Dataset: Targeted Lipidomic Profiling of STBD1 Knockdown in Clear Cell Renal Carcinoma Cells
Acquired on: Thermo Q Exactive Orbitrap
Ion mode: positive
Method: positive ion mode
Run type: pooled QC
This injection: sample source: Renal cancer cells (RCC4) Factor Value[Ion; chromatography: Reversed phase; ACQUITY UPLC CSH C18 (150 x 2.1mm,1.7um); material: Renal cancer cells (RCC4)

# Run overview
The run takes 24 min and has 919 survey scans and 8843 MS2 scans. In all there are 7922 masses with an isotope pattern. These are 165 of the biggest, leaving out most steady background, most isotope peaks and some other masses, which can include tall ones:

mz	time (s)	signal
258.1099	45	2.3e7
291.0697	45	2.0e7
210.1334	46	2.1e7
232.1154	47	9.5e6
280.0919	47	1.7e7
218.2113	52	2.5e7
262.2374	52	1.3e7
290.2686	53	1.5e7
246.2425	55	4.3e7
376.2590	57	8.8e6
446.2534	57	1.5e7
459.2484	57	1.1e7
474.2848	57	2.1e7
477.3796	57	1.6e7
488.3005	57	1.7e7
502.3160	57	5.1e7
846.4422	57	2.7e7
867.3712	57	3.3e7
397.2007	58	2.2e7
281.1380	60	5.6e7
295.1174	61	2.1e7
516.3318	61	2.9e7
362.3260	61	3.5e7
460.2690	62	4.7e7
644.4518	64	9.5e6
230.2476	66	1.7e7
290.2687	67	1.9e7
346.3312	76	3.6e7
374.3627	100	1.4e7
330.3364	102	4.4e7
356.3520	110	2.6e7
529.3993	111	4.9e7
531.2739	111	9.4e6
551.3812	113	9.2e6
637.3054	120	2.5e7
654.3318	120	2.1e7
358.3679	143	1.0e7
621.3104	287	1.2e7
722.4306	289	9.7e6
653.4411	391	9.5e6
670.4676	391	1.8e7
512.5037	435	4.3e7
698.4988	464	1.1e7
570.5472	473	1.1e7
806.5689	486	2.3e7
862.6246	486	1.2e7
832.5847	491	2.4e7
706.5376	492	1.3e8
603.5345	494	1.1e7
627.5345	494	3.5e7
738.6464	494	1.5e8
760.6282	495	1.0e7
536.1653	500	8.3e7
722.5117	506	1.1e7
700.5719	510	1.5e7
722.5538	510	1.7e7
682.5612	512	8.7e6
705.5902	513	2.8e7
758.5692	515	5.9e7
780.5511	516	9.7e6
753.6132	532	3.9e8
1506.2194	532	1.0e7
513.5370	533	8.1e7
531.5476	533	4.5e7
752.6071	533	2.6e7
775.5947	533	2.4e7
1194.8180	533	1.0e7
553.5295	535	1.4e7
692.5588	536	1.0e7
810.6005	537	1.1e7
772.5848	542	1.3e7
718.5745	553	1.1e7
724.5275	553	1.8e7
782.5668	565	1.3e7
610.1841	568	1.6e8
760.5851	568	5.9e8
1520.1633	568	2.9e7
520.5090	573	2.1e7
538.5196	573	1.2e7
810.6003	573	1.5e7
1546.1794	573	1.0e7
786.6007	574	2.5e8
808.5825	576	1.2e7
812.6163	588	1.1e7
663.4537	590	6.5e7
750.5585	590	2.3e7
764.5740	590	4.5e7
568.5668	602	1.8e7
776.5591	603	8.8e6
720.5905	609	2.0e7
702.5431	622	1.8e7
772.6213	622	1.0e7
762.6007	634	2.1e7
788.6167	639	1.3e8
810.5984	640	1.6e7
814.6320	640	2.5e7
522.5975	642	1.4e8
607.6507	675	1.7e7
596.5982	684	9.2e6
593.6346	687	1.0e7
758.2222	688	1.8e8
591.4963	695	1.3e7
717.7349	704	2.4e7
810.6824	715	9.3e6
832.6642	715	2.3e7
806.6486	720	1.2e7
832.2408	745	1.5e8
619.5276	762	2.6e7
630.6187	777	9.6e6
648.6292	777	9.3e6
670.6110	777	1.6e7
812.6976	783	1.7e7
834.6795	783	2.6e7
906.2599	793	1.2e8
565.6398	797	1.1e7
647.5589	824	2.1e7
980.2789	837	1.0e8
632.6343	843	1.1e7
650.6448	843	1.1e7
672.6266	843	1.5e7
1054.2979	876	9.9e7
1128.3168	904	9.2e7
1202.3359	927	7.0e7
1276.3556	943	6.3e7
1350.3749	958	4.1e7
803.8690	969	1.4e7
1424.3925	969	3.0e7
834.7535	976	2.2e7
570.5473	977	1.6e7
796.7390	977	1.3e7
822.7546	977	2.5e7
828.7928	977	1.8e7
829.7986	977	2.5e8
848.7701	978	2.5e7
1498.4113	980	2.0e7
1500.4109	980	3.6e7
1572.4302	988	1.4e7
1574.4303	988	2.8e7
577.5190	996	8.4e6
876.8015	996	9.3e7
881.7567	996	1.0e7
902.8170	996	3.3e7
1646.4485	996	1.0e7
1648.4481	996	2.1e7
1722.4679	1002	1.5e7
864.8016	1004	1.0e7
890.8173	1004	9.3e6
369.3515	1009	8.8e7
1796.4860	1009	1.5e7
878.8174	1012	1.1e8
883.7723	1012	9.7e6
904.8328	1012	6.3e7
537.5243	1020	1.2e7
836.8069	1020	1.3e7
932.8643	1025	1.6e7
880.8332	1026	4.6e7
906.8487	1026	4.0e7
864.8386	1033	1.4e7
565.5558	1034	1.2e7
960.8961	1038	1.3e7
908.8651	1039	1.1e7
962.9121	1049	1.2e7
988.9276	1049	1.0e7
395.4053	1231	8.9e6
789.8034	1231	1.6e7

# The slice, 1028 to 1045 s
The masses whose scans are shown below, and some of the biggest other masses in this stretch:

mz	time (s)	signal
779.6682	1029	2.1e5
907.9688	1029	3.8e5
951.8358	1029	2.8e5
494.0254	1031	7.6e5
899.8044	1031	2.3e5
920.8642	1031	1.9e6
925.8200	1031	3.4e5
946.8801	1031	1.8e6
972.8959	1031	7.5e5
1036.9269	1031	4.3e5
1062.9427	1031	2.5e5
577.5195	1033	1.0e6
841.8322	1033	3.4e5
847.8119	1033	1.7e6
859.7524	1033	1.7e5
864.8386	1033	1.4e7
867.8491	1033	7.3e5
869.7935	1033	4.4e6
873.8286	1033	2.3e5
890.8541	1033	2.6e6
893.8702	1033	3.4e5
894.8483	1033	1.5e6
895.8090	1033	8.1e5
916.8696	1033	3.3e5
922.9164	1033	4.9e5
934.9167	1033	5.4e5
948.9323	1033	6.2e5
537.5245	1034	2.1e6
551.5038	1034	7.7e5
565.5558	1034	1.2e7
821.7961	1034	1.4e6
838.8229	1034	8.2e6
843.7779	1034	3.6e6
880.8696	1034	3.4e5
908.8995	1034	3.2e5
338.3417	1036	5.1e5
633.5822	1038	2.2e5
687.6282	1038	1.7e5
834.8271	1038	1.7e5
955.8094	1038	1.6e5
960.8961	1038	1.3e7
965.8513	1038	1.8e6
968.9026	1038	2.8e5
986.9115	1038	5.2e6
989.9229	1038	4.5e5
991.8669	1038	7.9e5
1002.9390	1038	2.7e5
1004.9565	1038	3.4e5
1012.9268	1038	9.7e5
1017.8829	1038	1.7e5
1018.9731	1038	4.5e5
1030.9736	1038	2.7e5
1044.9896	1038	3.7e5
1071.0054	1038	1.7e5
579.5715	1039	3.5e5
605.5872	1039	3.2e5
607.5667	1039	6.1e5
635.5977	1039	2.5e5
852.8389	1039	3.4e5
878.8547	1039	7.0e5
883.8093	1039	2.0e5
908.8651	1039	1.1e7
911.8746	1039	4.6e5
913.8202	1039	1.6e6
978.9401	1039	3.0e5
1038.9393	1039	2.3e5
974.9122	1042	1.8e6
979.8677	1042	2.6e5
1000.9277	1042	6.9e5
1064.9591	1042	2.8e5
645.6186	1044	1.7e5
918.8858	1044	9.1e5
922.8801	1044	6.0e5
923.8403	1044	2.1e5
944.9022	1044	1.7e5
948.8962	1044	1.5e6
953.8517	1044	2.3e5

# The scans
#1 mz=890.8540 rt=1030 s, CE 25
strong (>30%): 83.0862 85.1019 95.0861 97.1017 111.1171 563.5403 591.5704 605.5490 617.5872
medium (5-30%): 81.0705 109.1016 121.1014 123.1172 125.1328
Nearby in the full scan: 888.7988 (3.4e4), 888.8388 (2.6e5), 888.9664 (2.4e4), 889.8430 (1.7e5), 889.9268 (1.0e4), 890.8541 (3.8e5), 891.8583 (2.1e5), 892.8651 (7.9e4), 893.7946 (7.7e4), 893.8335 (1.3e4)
The ion is C57H112NO5+. Confidence 0.99.
Fragment ions:
81.0705 C6H9+
83.0862 C6H11+
85.1019 C6H13+
95.0861 C7H11+
97.1017 C7H13+
109.1016 C8H13+
111.1171 C8H15+
121.1014 C9H13+
123.1172 C9H15+
125.1328 C9H17+

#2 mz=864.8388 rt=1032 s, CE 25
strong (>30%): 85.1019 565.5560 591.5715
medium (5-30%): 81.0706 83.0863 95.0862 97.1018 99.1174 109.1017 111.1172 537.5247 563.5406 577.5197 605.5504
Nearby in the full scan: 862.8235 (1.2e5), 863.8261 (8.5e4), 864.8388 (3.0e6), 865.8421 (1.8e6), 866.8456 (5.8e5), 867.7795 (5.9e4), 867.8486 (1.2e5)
The ion is C55H110NO5+.

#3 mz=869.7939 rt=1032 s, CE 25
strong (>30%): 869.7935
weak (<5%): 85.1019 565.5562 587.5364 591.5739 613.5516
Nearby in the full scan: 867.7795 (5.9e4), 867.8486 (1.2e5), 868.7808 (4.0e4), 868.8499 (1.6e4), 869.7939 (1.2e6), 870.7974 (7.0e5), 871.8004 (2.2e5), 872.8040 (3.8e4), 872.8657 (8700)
Appears at about the same time as scan 2, and the two masses fit one molecule, C55H106O5, as [M+NH4]+ there and [M+Na]+ here. So this ion is probably C55H106NaO5+.
Fragment ions:
85.1019 C6H13+
565.5562 C37H73O3+
591.5739 C39H75O3+
869.7935 C55H106NaO5+ precursor

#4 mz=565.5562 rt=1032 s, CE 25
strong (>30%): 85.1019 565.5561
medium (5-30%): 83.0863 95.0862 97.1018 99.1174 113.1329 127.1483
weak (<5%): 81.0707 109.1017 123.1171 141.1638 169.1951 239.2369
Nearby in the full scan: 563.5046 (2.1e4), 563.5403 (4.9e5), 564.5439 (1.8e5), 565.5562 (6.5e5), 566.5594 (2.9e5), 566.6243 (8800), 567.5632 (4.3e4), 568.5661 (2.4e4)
Best ion formula, uncertain: C37H73O3+. This scan alone may not settle the call. Confidence 0.86.
Fragment ions:
83.0863 C6H11+
85.1019 C6H13+
95.0862 C7H11+
97.1018 C7H13+
99.1174 C7H15+
109.1017 C8H13+
113.1329 C8H17+
127.1483 C9H19+
565.5561 C37H73O3+ precursor

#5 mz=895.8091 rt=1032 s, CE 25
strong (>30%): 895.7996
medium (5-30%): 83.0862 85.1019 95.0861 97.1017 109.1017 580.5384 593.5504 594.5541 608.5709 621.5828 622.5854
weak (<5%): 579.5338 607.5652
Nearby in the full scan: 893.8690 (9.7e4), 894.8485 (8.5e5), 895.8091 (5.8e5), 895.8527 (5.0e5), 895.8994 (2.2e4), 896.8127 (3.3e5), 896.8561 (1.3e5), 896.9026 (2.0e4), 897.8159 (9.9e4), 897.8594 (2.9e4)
Elutes with scan 1, and together they fit one molecule, C57H108O5, as [M+NH4]+ there and [M+Na]+ here. From this scan alone: By mass alone: 109.1017 C8H13+, 97.1017 C7H13+, 95.0861 C7H11+, 85.1019 C6H13+, 83.0862 C6H11+.

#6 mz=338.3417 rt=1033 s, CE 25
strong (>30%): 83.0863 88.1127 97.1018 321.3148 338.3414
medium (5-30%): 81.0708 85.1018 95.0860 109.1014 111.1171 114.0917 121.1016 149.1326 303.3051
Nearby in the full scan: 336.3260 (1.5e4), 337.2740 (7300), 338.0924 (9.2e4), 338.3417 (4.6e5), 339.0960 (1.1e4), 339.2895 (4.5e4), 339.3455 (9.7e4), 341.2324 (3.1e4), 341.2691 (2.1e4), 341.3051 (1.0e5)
The ion is C22H44NO+. Confidence 1.00.
Fragment ions:
81.0708 C6H9+
83.0863 C6H11+
85.1018 C6H13+
88.1127 C5H14N+
95.0860 C7H11+
97.1018 C7H13+
109.1014 C8H13+
111.1171 C8H15+
114.0917 C6H12NO+
121.1016 C9H13+
149.1326 C11H17+
303.3051 C22H39+ loss of H2O + NH3
338.3414 C22H44NO+ precursor

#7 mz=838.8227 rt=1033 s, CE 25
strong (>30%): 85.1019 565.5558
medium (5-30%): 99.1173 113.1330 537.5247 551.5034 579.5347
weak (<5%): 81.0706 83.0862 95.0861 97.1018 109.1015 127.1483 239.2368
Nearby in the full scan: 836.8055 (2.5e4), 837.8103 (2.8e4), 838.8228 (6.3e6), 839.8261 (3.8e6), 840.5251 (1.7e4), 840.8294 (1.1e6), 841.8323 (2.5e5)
The ion is C53H108NO5+.

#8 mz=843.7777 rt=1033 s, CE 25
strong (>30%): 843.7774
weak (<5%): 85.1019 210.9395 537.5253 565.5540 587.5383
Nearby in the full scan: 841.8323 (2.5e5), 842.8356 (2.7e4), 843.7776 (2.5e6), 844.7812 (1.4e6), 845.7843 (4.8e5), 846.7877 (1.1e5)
Comes out with scan 7, and together they fit one molecule, C53H104O5, as [M+NH4]+ there and [M+Na]+ here. That would make the ion C53H104NaO5+.
Fragment ions:
85.1019 C6H13+
537.5253 C35H69O3+
587.5383 C37H72NaO3+
843.7774 C53H104NaO5+ precursor

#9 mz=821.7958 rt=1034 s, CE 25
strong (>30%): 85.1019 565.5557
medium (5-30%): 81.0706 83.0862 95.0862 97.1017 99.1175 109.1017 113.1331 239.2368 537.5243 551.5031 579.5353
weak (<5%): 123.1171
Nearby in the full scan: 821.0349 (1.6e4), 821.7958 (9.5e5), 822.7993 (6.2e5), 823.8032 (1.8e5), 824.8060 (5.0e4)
Comes out with scan 8, and the two masses fit one molecule, C53H104O5, as [M+Na]+ there and [M+H]+ here. So this ion is probably C53H105O5+.

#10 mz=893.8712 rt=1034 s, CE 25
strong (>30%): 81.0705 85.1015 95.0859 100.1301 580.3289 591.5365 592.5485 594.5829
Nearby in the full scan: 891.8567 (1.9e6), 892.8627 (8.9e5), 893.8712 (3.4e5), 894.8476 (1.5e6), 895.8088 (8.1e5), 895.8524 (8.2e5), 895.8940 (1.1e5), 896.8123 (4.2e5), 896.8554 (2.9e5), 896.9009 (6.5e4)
Best ion formula, uncertain: C57H114NO5+. The selected precursor is its M+1 isotope peak. Confidence 0.82.

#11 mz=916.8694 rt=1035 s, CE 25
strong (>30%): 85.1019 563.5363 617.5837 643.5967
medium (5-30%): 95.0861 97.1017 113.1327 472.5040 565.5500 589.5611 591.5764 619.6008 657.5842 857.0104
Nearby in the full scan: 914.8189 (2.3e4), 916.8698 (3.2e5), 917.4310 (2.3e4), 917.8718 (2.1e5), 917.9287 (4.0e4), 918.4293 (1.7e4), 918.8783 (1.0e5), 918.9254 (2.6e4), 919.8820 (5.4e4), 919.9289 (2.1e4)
C59H114NO5+; most likely C59H110O5 as [M+NH4]+. No structure assigned.

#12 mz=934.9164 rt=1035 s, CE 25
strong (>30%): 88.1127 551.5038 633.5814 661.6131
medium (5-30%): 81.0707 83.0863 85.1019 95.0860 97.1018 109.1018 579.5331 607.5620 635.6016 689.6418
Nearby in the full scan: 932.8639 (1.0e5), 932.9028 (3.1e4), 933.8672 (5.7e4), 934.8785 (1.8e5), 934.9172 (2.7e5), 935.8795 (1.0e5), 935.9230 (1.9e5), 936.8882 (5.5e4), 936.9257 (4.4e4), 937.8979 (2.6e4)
Best ion formula, uncertain: C60H120NO5+. This scan alone may not settle the call. Confidence 0.70.
Fragment ions:
81.0707 C6H9+
83.0863 C6H11+
85.1019 C6H13+
95.0860 C7H11+
97.1018 C7H13+
109.1018 C8H13+
635.6016 C41H79O4+

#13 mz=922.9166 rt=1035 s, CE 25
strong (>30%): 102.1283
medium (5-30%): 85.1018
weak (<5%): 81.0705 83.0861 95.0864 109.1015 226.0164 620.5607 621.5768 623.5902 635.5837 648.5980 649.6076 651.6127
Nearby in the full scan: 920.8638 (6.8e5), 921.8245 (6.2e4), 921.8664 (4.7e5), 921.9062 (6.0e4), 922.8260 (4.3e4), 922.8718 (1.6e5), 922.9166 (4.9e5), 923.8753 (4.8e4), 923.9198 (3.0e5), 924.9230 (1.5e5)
Best ion formula, uncertain: C59H120NO5+. This scan alone may not settle the call. Confidence 0.70.
Fragment ions:
83.0861 C6H11+
85.1018 C6H13+
95.0864 C7H11+

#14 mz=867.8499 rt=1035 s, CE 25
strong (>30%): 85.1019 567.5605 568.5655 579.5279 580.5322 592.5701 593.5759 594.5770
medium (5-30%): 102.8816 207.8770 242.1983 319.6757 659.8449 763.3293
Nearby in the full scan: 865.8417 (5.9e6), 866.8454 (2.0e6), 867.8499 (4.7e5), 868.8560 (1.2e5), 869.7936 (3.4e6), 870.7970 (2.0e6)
The ion is C54H111N2O5+. Another ion of the same compound would help confirm this.

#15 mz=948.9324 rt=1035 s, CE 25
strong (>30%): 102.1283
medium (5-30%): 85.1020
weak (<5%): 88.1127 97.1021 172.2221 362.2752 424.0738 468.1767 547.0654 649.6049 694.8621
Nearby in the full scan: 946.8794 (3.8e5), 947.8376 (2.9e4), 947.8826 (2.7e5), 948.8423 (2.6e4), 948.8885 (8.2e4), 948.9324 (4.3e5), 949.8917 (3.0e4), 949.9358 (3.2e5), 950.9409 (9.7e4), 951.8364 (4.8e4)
By mass alone: 102.1283 C6H16N+, 85.1020 C6H13+.

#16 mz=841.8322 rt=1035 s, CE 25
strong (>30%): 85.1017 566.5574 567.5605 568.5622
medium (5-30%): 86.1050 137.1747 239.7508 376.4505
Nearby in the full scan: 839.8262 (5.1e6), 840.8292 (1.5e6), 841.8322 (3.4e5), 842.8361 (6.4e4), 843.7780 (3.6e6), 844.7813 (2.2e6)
The ion is C52H109N2O5+. Another ion of the same compound would help confirm this.

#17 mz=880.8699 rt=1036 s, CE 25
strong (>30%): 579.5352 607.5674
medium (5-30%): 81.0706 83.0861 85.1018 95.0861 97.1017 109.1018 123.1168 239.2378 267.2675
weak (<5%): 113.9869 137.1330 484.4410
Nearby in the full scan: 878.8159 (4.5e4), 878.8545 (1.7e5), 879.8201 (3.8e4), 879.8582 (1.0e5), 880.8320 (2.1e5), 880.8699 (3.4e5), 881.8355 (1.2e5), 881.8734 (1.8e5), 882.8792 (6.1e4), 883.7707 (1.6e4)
The ion is C56H114NO5+. Some main peaks are unassigned, so the spectrum may be mixed.

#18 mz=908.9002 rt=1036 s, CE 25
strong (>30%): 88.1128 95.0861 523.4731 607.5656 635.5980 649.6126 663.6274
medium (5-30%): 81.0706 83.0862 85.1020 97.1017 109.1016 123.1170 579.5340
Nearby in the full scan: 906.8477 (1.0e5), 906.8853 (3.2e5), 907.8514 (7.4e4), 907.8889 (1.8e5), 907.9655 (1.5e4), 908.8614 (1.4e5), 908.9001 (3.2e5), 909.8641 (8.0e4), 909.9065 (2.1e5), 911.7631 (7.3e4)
By mass alone: 123.1170 C9H15+, 109.1016 C8H13+, 97.1017 C7H13+, 95.0861 C7H11+, 88.1128 C5H14N+, 85.1020 C6H13+, 83.0862 C6H11+, 81.0706 C6H9+.

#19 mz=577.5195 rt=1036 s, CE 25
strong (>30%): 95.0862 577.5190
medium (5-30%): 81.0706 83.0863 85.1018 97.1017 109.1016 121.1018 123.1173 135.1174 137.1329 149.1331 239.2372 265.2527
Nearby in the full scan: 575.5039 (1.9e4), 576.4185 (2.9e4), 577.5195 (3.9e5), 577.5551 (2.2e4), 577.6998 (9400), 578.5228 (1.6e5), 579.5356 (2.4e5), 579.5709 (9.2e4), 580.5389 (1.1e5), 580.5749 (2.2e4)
The ion is C37H69O4+. Confidence 1.00. Class: Glycerolipids.
Fragment ions:
81.0706 C6H9+
83.0863 C6H11+
85.1018 C6H13+
95.0862 C7H11+
97.1017 C7H13+
109.1016 C8H13+
121.1018 C9H13+
123.1173 C9H15+
135.1174 C10H15+
137.1329 C10H17+
149.1331 C11H17+
239.2372 C16H31O+
577.5190 C37H69O4+ precursor

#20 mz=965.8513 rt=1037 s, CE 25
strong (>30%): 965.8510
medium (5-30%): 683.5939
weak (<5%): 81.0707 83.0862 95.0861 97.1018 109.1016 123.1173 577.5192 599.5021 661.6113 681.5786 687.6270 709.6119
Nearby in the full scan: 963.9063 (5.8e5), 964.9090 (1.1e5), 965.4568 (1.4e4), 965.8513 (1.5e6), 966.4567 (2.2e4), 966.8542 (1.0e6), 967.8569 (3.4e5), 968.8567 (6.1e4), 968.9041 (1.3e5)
The ion is C61H114NaO6+. Confidence 0.97. Class: Glycerolipids.
Fragment ions:
81.0707 C6H9+
83.0862 C6H11+
95.0861 C7H11+
97.1018 C7H13+
109.1016 C8H13+
123.1173 C9H15+
577.5192 C35H70NaO4+
599.5021 C37H68NaO4+
661.6113 C41H82NaO4+
687.6270 C43H84NaO4+
709.6119 C45H82NaO4+
965.8510 C61H114NaO6+ precursor

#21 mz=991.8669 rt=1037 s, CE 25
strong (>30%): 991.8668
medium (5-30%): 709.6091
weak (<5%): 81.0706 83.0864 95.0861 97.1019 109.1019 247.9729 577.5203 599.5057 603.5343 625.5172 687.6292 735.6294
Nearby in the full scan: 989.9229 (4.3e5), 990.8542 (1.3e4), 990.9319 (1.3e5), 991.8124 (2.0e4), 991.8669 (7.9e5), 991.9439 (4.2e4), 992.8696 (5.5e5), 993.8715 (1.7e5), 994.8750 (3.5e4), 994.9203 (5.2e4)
The ion is C63H116NaO6+. Confidence 0.99. Class: Glycerolipids.
Fragment ions:
81.0706 C6H9+
83.0864 C6H11+
95.0861 C7H11+
97.1019 C7H13+
109.1019 C8H13+
599.5057 C39H67O4+
603.5343 C37H72NaO4+
687.6292 C43H84NaO4+
735.6294 C47H84NaO4+
991.8668 C63H116NaO6+ precursor

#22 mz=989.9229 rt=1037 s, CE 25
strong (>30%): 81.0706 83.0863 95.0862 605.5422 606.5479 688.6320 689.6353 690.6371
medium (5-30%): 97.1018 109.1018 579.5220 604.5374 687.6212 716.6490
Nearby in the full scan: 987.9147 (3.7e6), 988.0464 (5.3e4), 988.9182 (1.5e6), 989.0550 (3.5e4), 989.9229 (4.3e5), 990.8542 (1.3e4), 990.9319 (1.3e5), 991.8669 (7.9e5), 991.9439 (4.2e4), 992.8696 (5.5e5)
Best ion formula, uncertain: C62H121N2O6+. Another ion of the same compound would help confirm this. Confidence 0.84.
Fragment ions:
81.0706 C6H9+
83.0863 C6H11+
95.0862 C7H11+
97.1018 C7H13+
109.1018 C8H13+
605.5422 C38H71NO4+•
606.5479 C38H72NO4+
687.6212 C44H81NO4+•
689.6353 C44H83NO4+•

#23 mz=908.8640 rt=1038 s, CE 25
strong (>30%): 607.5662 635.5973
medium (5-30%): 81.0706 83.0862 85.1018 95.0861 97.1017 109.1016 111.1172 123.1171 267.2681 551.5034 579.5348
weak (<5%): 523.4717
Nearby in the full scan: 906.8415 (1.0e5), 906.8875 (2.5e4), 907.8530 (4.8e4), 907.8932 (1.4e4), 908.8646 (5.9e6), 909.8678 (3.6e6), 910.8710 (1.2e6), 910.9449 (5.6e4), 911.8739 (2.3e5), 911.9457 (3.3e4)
Lipid: TG 54:0 (C57H110O6, [M+NH4]+). Only the total of carbons and double bonds is known.
Fragment ions:
81.0706 C6H9+
83.0862 C6H11+
85.1018 C6H13+
95.0861 C7H11+
97.1017 C7H13+
109.1016 C8H13+
111.1172 C8H15+
123.1171 C9H15+

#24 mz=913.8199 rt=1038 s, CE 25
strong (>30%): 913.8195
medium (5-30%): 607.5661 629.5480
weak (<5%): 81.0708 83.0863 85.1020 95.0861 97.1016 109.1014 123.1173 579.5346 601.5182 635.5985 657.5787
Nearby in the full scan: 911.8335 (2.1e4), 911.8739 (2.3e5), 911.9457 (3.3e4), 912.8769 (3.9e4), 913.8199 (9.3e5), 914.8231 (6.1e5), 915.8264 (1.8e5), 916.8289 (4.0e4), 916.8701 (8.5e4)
Elutes with scan 23, and the two masses fit one molecule, C57H110O6, as [M+NH4]+ there and [M+Na]+ here. That would make the ion C57H110NaO6+.
Fragment ions:
81.0708 C6H9+
83.0863 C6H11+
85.1020 C6H13+
95.0861 C7H11+
97.1016 C7H13+
109.1014 C8H13+
123.1173 C9H15+
579.5346 C35H72NaO4+
601.5182 C37H70NaO4+
607.5661 C37H76NaO4+
913.8195 C57H110NaO6+ precursor

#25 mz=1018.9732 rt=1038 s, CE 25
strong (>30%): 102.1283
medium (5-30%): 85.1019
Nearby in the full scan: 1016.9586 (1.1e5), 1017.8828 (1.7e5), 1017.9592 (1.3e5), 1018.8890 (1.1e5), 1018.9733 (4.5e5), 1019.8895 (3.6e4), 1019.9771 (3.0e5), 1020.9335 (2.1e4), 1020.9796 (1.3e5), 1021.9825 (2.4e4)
Best ion formula, uncertain: C65H128NO6+. Confidence 0.51.
Fragment ions:
85.1019 C6H13+

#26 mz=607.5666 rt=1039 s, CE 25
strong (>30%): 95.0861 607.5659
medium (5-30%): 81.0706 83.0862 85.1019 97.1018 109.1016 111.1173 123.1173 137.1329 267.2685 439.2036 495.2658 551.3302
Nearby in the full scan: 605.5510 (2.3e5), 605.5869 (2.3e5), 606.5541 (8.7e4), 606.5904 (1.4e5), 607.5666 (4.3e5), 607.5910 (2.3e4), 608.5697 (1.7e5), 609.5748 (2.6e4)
Best ion formula, uncertain: C39H75O4+.
Fragment ions:
81.0706 C6H9+
83.0862 C6H11+
85.1019 C6H13+
95.0861 C7H11+
97.1018 C7H13+
109.1016 C8H13+
111.1173 C8H15+
123.1173 C9H15+
137.1329 C10H17+
267.2685 C18H35O+
607.5659 C39H75O4+ precursor

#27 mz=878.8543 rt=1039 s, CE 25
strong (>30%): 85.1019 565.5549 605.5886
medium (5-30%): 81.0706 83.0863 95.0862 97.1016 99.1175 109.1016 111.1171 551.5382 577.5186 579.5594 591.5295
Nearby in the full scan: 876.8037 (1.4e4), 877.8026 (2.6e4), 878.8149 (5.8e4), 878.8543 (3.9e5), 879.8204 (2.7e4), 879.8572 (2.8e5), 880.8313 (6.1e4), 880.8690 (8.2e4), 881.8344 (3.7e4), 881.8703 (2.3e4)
Best ion formula, uncertain: C56H112NO5+.
Fragment ions:
81.0706 C6H9+
83.0863 C6H11+
85.1019 C6H13+
95.0862 C7H11+
97.1016 C7H13+
99.1175 C7H15+
109.1016 C8H13+
111.1171 C8H15+
605.5886 C40H77O3+

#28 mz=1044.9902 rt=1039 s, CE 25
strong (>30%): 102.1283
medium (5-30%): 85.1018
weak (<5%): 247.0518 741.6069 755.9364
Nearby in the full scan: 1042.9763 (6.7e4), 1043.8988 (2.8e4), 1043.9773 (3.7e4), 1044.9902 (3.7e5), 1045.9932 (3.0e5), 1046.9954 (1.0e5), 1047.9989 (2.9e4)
Best ion formula, uncertain: C67H130NO6+. Confidence 0.72.
Fragment ions:
85.1018 C6H13+

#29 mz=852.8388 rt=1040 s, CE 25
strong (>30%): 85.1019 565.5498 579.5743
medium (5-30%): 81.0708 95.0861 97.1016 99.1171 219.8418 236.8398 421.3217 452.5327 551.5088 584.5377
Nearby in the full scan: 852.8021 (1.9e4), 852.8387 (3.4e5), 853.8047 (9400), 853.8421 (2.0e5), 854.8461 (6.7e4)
Best ion formula, uncertain: C54H110NO5+. Confidence 0.64.
Fragment ions:
81.0708 C6H9+
85.1019 C6H13+
95.0861 C7H11+
97.1016 C7H13+
99.1171 C7H15+
579.5743 C38H75O3+

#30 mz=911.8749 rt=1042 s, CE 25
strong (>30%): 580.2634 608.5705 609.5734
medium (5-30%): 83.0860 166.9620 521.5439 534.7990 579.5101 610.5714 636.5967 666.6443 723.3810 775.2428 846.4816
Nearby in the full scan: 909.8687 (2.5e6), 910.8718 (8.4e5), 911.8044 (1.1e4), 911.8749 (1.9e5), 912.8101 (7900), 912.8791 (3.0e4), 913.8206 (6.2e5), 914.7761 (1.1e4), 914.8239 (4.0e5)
The ion is C56H115N2O6+. Another ion of the same compound would help confirm this.

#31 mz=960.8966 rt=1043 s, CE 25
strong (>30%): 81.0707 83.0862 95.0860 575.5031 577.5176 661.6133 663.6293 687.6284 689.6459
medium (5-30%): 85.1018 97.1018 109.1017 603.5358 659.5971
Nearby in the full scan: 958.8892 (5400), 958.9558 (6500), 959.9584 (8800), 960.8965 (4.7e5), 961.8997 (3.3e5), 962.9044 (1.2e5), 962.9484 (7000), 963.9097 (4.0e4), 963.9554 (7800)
Level 3: TG 58:2 | C61H114O6 | [M+NH4]+.
Fragment ions:
81.0707 C6H9+
83.0862 C6H11+
85.1018 C6H13+
95.0860 C7H11+
97.1018 C7H13+
109.1017 C8H13+
603.5358 C39H71O4+
663.6293 C43H83O4+
689.6459 C45H85O4+

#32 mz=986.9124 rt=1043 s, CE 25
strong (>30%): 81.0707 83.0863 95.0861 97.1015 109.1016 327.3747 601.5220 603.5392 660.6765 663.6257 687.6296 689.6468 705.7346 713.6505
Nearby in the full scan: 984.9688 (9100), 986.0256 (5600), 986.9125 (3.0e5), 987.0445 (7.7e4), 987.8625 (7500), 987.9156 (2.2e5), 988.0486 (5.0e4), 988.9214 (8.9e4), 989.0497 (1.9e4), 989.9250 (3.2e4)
Lipid: TG 60:3 (C63H116O6, [M+NH4]+). Sum composition; the individual chains are not resolved.
Fragment ions:
81.0707 C6H9+
83.0863 C6H11+
95.0861 C7H11+
97.1015 C7H13+
109.1016 C8H13+
601.5220 C39H69O4+
603.5392 C39H71O4+
687.6296 C45H83O4+
689.6468 C45H85O4+

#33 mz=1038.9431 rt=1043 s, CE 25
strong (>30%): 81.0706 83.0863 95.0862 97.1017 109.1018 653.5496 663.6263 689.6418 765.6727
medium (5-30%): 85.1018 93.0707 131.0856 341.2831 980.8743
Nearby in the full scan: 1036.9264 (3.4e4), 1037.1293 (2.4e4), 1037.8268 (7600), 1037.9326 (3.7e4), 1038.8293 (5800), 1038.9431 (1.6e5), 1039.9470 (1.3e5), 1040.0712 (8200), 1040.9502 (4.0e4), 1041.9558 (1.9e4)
The ion is C67H124NO6+. Confidence 0.93. Class: Glycerolipids.
Fragment ions:
81.0706 C6H9+
83.0863 C6H11+
85.1018 C6H13+
93.0707 C7H9+
95.0862 C7H11+
97.1017 C7H13+
109.1018 C8H13+
131.0856 C10H11+

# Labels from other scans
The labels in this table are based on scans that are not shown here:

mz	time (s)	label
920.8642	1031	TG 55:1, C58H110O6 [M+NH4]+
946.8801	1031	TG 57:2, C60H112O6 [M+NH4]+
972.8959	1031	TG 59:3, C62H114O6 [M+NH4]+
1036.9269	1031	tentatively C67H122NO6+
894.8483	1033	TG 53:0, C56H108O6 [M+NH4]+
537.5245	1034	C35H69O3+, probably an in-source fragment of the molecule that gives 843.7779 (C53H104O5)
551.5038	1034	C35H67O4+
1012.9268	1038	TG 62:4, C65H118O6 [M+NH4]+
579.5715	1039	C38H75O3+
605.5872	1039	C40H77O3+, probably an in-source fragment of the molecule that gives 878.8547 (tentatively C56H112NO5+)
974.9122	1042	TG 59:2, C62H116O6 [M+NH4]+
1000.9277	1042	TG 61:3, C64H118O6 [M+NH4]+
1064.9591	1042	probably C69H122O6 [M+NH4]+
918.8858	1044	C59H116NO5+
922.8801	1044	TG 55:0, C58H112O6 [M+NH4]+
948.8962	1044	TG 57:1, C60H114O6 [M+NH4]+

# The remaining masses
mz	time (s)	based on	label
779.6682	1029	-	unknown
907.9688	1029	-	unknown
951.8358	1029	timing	probably [M+Na]+ of the molecule that gives 946.8801 (TG 57:2)
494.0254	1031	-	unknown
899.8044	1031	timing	probably [M+Na]+ of the molecule that gives 894.8483 (TG 53:0)
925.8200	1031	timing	probably [M+Na]+ of the molecule that gives 920.8642 (TG 55:1)
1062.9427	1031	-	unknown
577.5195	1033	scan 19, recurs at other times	C37H69O4+ (perhaps background, or a peak's tail)
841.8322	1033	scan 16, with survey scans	probably an isotope peak of 838.8229, and not the ion that its scan alone suggests
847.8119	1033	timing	probably [M+H]+ of the molecule that gives 864.8386 (C55H106O5)
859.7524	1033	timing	probably [M+K]+ of the molecule that gives 843.7779 (C53H104O5)
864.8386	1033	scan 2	probably C55H110NO5+, which with 847.8119 and 869.7935 fits [M+NH4]+ of C55H106O5
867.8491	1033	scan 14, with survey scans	probably an isotope peak of 864.8386, and not the ion that its scan alone suggests
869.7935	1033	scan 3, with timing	probably [M+Na]+ of the molecule that gives 864.8386 (C55H106O5)
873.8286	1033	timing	probably [M+H]+ of the molecule that gives 890.8541 (C57H108O5)
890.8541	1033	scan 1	C57H112NO5+, which with 873.8286 and 895.8090 fits [M+NH4]+ of C57H108O5
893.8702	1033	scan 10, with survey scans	probably an isotope peak of 890.8541
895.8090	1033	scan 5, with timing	probably [M+Na]+ of the molecule that gives 890.8541 (C57H108O5)
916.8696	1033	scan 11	probably C59H110O5 [M+NH4]+
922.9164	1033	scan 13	tentatively C59H120NO5+
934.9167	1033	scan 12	tentatively C60H120NO5+
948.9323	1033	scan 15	unknown
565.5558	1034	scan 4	tentatively C37H73O3+
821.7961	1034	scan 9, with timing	probably [M+H]+ of the molecule that gives 843.7779 (C53H104O5)
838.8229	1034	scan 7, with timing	probably [M+NH4]+ of the molecule that gives 843.7779 (C53H104O5)
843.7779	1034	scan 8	probably C53H104O5 [M+Na]+
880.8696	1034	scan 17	probably C56H114NO5+ (the spectrum may be mixed)
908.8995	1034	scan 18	unknown
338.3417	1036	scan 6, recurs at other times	C22H44NO+ (perhaps background, or a peak's tail)
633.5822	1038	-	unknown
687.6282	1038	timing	probably an in-source fragment of the molecule that gives 986.9115 (TG 60:3)
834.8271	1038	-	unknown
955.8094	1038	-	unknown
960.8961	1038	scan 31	TG 58:2, C61H114O6 [M+NH4]+
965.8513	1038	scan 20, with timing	probably [M+Na]+ of the molecule that gives 960.8961 (TG 58:2)
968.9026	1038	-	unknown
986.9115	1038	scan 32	TG 60:3, C63H116O6 [M+NH4]+
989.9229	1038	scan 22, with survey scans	probably an isotope peak of 986.9115, and not the ion that its scan alone suggests
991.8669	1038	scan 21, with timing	probably [M+Na]+ of the molecule that gives 986.9115 (TG 60:3)
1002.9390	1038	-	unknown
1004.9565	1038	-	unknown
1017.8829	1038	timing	probably [M+Na]+ of the molecule that gives 1012.9268 (TG 62:4)
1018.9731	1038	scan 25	tentatively C65H128NO6+
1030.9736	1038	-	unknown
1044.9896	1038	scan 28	tentatively C67H130NO6+
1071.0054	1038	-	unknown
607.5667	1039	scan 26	tentatively C39H75O4+
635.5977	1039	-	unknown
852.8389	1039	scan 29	tentatively C54H110NO5+
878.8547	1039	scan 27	tentatively C56H112NO5+
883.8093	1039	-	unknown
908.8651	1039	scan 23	TG 54:0, C57H110O6 [M+NH4]+
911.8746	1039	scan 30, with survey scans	probably an isotope peak of 908.8651, and not the ion that its scan alone suggests
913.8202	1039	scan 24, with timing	probably [M+Na]+ of the molecule that gives 908.8651 (TG 54:0)
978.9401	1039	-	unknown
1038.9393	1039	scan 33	C67H124NO6+
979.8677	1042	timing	probably [M+Na]+ of the molecule that gives 974.9122 (TG 59:2)
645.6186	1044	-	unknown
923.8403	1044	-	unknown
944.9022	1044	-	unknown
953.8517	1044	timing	probably [M+Na]+ of the molecule that gives 948.8962 (TG 57:1)

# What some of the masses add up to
- At 1031 s, 2 masses probably come from one molecule, TG 55:1 (C58H110O6): 920.8642 [M+NH4]+ and 925.8200 [M+Na]+.
- At 1031 s, 2 masses probably come from one molecule, TG 57:2 (C60H112O6): 946.8801 [M+NH4]+ and 951.8358 [M+Na]+.
- At 1033 s, 2 masses probably come from one molecule, TG 53:0 (C56H108O6): 894.8483 [M+NH4]+ and 899.8044 [M+Na]+.
- At 1033 s, 3 masses probably come from one molecule, C55H106O5: 864.8386 [M+NH4]+, 847.8119 [M+H]+ and 869.7935 [M+Na]+.
- At 1033 s, 3 masses probably come from one molecule, C57H108O5: 890.8541 [M+NH4]+, 873.8286 [M+H]+ and 895.8090 [M+Na]+.
- At 1034 s, 5 masses probably come from one molecule, C53H104O5: 843.7779 [M+Na]+, 821.7961 [M+H]+, 838.8229 [M+NH4]+, 859.7524 [M+K]+ and 537.5245 fragment.
- At 1038 s, 2 masses probably come from one molecule, TG 58:2 (C61H114O6): 960.8961 [M+NH4]+ and 965.8513 [M+Na]+.
- At 1038 s, 3 masses probably come from one molecule, TG 60:3 (C63H116O6): 986.9115 [M+NH4]+, 991.8669 [M+Na]+ and 687.6282 fragment.
- At 1038 s, 2 masses probably come from one molecule, TG 62:4 (C65H118O6): 1012.9268 [M+NH4]+ and 1017.8829 [M+Na]+.
- At 1039 s, 2 masses probably come from one molecule, TG 54:0 (C57H110O6): 908.8651 [M+NH4]+ and 913.8202 [M+Na]+.
- At 1042 s, 2 masses probably come from one molecule, TG 59:2 (C62H116O6): 974.9122 [M+NH4]+ and 979.8677 [M+Na]+.
- At 1044 s, 2 masses probably come from one molecule, TG 57:1 (C60H114O6): 948.8962 [M+NH4]+ and 953.8517 [M+Na]+.